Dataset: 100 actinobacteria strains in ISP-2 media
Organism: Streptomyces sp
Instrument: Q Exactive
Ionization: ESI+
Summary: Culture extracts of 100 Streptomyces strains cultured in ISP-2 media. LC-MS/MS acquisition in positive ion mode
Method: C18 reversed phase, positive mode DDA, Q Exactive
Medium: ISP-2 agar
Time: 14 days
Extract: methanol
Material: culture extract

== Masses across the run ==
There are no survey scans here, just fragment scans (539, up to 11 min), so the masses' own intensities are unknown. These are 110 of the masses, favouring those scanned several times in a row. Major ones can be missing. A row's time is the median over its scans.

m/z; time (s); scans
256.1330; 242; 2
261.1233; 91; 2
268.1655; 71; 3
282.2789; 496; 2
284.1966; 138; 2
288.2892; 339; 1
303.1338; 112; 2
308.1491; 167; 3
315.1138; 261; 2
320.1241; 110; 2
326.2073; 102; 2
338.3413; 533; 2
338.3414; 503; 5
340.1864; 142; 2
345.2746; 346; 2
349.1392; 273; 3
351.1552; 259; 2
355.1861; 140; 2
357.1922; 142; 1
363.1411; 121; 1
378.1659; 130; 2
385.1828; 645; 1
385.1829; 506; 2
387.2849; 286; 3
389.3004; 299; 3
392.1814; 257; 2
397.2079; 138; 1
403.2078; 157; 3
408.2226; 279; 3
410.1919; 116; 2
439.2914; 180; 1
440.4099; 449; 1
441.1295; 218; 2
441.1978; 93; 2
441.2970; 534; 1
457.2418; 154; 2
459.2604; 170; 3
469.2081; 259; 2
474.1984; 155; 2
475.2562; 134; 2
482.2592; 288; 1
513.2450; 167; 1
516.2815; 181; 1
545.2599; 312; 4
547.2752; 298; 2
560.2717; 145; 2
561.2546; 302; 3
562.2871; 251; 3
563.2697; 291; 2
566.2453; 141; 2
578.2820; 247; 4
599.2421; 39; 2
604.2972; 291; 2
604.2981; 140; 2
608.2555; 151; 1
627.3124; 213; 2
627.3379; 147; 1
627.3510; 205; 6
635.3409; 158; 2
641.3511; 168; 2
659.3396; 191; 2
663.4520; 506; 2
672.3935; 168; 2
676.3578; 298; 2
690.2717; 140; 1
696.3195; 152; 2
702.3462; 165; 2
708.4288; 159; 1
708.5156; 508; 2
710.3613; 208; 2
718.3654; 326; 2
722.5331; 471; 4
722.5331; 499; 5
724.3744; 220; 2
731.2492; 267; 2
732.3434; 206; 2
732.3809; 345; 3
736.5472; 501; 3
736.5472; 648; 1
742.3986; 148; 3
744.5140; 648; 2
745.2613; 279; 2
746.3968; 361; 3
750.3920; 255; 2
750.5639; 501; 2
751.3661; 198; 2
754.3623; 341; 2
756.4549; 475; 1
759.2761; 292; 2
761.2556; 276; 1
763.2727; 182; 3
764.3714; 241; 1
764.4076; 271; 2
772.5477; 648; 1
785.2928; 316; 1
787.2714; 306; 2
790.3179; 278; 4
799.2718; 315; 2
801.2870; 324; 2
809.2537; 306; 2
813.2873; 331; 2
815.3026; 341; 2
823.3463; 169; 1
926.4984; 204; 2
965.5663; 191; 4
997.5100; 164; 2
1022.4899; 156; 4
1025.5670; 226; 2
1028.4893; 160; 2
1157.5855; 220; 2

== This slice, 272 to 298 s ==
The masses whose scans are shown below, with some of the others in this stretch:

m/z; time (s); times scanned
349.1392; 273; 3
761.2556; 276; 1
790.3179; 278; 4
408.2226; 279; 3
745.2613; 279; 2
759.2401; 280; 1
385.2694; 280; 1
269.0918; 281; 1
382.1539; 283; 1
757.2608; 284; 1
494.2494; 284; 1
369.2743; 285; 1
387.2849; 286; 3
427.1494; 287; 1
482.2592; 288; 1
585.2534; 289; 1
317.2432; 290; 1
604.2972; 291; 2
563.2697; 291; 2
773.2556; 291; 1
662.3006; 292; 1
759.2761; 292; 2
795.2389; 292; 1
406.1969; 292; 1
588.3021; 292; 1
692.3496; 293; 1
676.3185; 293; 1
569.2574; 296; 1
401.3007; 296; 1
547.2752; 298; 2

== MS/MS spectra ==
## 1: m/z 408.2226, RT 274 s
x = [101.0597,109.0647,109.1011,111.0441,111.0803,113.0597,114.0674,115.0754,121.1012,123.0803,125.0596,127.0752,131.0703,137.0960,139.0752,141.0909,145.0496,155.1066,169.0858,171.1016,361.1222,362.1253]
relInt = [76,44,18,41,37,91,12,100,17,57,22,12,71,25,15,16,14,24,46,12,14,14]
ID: C18H34NO9+; most likely C18H30O9 as [M+NH4]+. No structure assigned.

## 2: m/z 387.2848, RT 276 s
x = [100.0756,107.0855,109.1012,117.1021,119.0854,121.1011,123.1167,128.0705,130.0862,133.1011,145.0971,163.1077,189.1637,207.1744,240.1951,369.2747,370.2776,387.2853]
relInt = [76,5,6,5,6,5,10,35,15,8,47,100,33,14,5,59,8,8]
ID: Fragment formulas: 369.2747 C20H37N2O4+, 163.1077 C6H15N2O3+, 145.0971 C6H13N2O2+, 100.0756 C5H10NO+. C20H39N2O5+; most likely C20H38N2O5 as [M+H]+. No structure assigned.

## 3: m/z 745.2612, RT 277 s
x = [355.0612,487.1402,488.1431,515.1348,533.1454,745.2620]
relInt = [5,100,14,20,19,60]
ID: Formula candidates: C39H41N2O13+ 0.27; C27H45N4O20+ 0.08.

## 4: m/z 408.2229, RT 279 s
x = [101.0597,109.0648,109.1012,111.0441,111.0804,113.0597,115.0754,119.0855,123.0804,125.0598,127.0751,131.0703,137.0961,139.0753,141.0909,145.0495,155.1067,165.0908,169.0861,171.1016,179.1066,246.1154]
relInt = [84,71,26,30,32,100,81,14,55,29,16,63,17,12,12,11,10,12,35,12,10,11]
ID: Assigned ions: 115.0754 C6H11O2+, 113.0597 C6H9O2+, 101.0597 C5H9O2+. C18H34NO9+; most likely C18H30O9 as [M+NH4]+. No structure assigned.

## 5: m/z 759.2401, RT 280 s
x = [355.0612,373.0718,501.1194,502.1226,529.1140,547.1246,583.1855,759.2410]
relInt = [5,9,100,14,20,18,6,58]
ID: Formula candidates: C39H39N2O14+ 0.40; C27H43N4O21+ 0.11.

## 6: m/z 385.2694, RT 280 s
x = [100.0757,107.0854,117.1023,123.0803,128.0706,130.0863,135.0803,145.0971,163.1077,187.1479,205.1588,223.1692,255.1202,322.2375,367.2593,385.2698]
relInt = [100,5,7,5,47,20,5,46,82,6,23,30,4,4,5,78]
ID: Ion formula probably C20H37N2O5+.

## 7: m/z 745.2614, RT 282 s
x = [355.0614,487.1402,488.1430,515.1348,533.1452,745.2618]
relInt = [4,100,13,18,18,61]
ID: Formula candidates: C27H45N4O20+ 0.49; C39H41N2O13+ 0.09.

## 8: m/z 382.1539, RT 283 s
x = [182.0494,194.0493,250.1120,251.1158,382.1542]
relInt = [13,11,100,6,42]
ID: Precursor loses C5H8O4 to 250.1120. Fragment formulas: 194.0493 C7H8N5S+, 182.0494 C6H8N5S+. [M+H]+ of C16H23N5O4S, probably CSc1nc(NCC=C(C)C)c2ncn(C3OC(CO)C(O)C3O)c2n1. Likely class: Purine nucleosides.
Possible structures for C16H23N5O4S [M+H]+ (probability):
- CSc1nc(NCC=C(C)C)c2ncn(C3OC(CO)C(O)C3O)c2n1, p=74%
- other, p=26%

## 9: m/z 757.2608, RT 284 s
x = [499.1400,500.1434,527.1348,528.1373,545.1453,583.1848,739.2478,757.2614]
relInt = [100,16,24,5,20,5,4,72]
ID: Formula candidates: C40H41N2O13+ 0.29.

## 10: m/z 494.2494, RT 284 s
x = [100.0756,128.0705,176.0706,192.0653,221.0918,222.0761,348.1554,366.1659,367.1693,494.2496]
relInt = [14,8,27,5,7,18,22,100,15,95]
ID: Formula candidates: C24H36N3O8+ 0.59. If right, neutral C24H35N3O8, [M+H]+. If C24H36N3O8+: peaks explained: 366.1659 C17H24N3O6+, 348.1554 C17H22N3O5+, 222.0761 C11H12NO4+, 176.0706 C10H10NO2+, 128.0705 C6H10NO2+, 100.0756 C5H10NO+.

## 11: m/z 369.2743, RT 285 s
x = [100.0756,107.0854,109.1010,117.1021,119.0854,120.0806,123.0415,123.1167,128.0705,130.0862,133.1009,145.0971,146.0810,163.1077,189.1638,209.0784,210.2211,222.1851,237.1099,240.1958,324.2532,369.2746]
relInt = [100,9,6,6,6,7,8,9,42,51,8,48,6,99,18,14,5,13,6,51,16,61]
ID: Comes out with scan 2, and together they fit one molecule, C20H38N2O5, as [M+H]+ there and [M+H-H2O]+ here. The ion is then C20H37N2O4+.

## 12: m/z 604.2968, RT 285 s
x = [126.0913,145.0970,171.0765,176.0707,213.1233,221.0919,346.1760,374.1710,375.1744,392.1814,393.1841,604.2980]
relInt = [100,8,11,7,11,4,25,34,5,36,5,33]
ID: Fragments with one fitting formula: 171.0765 C7H11N2O3+, 145.0970 C6H13N2O2+.

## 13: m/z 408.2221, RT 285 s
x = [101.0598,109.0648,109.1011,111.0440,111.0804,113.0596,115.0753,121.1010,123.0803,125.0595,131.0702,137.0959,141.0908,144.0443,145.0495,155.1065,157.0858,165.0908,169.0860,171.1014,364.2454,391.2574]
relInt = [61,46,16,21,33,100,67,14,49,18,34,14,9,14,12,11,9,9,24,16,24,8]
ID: C18H34NO9+; most likely C18H30O9 as [M+NH4]+. No structure assigned.

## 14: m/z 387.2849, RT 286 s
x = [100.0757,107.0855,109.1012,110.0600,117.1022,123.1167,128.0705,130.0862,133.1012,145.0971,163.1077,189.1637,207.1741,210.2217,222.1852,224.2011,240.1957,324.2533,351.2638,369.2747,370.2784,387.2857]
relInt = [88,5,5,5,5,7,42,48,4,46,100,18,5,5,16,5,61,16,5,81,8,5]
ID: Fragment formulas: 369.2747 C20H37N2O4+, 240.1957 C14H26NO2+, 163.1077 C6H15N2O3+, 145.0971 C6H13N2O2+, 130.0862 C6H12NO2+, 100.0757 C5H10NO+. C20H39N2O5+; most likely C20H38N2O5 as [M+H]+. No structure assigned. Likely class: Carboxylic acids and derivatives.

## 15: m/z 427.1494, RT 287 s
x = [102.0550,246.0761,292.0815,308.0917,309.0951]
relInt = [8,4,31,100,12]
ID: Ion formula probably C22H23N2O7+.

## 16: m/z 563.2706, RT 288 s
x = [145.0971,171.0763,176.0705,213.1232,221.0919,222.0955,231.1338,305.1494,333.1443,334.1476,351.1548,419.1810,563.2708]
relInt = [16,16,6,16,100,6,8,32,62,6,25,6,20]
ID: Fragments with one fitting formula: 171.0763 C7H11N2O3+, 145.0971 C6H13N2O2+.

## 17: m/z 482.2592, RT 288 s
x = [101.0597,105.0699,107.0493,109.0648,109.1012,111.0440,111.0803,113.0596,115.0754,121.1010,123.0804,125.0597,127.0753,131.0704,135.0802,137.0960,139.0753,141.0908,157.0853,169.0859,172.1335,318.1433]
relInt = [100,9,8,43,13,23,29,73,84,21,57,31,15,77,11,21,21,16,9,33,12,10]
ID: Fragments with one fitting formula: 172.1335 C9H18NO2+, 131.0704 C6H11O3+, 121.1010 C9H13+, 109.1012 C8H13+, 105.0699 C8H9+. Formula candidates: C21H40NO11+ 0.86.

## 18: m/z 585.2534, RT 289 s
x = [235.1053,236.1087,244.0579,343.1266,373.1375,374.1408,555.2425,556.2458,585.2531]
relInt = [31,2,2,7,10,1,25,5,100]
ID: Precursor loses CH2O to 555.2425. Assigned ions: 555.2425 C26H36N4NaO8+, 244.0579 C11H11NNaO4+, 235.1053 C10H16N2NaO3+. Ion formula probably C27H38N4NaO9+.

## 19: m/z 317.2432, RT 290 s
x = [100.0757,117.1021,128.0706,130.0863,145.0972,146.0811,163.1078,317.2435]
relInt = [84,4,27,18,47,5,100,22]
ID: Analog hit: C10:0 N-Acyl Lysine | CCCCCCCCCC(=O)NCCCCC(N)C(=O)O | [M+H]+ | delta +15.9949 | +O. Ion C16H33N2O4+, neutral C16H32N2O4. Probably an extra oxygen (hydroxylated or oxidized form); the site is not known. The link is tentative.

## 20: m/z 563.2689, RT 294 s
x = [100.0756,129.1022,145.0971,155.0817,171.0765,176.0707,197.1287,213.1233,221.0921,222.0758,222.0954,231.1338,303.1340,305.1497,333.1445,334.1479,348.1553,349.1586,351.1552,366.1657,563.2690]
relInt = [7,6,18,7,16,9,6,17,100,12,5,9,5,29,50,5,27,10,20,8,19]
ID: Fragments with one fitting formula: 171.0765 C7H11N2O3+, 155.0817 C7H11N2O2+, 145.0971 C6H13N2O2+.

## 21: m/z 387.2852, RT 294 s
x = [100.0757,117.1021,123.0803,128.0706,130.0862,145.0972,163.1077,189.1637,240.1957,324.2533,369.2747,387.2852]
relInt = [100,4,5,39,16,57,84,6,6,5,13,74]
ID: Fragments: 369.2747 C20H37N2O4+, 163.1077 C6H15N2O3+, 145.0972 C6H13N2O2+, 130.0862 C6H12NO2+, 128.0706 C6H10NO2+, 100.0757 C5H10NO+. C20H39N2O5+; most likely C20H38N2O5 as [M+H]+. No structure assigned. Likely class: Carboxylic acids and derivatives.

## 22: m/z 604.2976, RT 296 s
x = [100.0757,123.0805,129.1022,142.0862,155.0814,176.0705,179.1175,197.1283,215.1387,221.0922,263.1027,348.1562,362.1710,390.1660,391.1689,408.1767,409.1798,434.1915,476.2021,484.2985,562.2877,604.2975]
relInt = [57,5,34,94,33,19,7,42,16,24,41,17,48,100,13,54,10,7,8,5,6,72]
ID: Assigned product ions: 408.1767 C19H26N3O7+, 390.1660 C19H24N3O6+, 362.1710 C18H24N3O5+, 197.1283 C10H17N2O2+, 142.0862 C7H12NO2+, 100.0757 C5H10NO+. Ion formula probably C29H42N5O9+.

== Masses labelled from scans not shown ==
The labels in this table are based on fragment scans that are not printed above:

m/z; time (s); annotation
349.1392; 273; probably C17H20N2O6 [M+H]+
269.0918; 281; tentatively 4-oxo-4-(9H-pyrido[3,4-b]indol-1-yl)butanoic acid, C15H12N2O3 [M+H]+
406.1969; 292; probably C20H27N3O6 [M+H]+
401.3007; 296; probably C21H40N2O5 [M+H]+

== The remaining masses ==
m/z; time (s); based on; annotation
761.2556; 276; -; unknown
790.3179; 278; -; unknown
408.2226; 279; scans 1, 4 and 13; probably C18H30O9 [M+NH4]+
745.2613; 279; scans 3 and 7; unknown
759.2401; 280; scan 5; unknown
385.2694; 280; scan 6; tentatively C20H37N2O5+
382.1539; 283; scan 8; likely CSc1nc(NCC=C(C)C)c2ncn(C3OC(CO)C(O)C3O)c2n1, C16H23N5O4S [M+H]+
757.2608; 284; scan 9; unknown
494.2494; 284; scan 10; unknown
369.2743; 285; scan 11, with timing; probably [M+H-H2O]+ of the molecule that gives 387.2849 (C20H38N2O5)
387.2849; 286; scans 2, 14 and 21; probably C20H38N2O5 [M+H]+
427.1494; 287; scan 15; tentatively C22H23N2O7+
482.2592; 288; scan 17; unknown
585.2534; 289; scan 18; tentatively C27H38N4NaO9+
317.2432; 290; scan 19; probably C16H32N2O4 [M+H]+
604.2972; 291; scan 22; tentatively C29H42N5O9+
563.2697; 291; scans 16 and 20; unknown
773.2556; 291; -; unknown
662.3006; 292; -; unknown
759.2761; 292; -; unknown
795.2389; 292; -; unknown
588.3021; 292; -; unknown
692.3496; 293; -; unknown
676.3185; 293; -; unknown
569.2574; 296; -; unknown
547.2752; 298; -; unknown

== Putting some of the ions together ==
- At 286 s, 2 masses probably come from one molecule, C20H38N2O5: 387.2849 [M+H]+ and 369.2743 [M+H-H2O]+.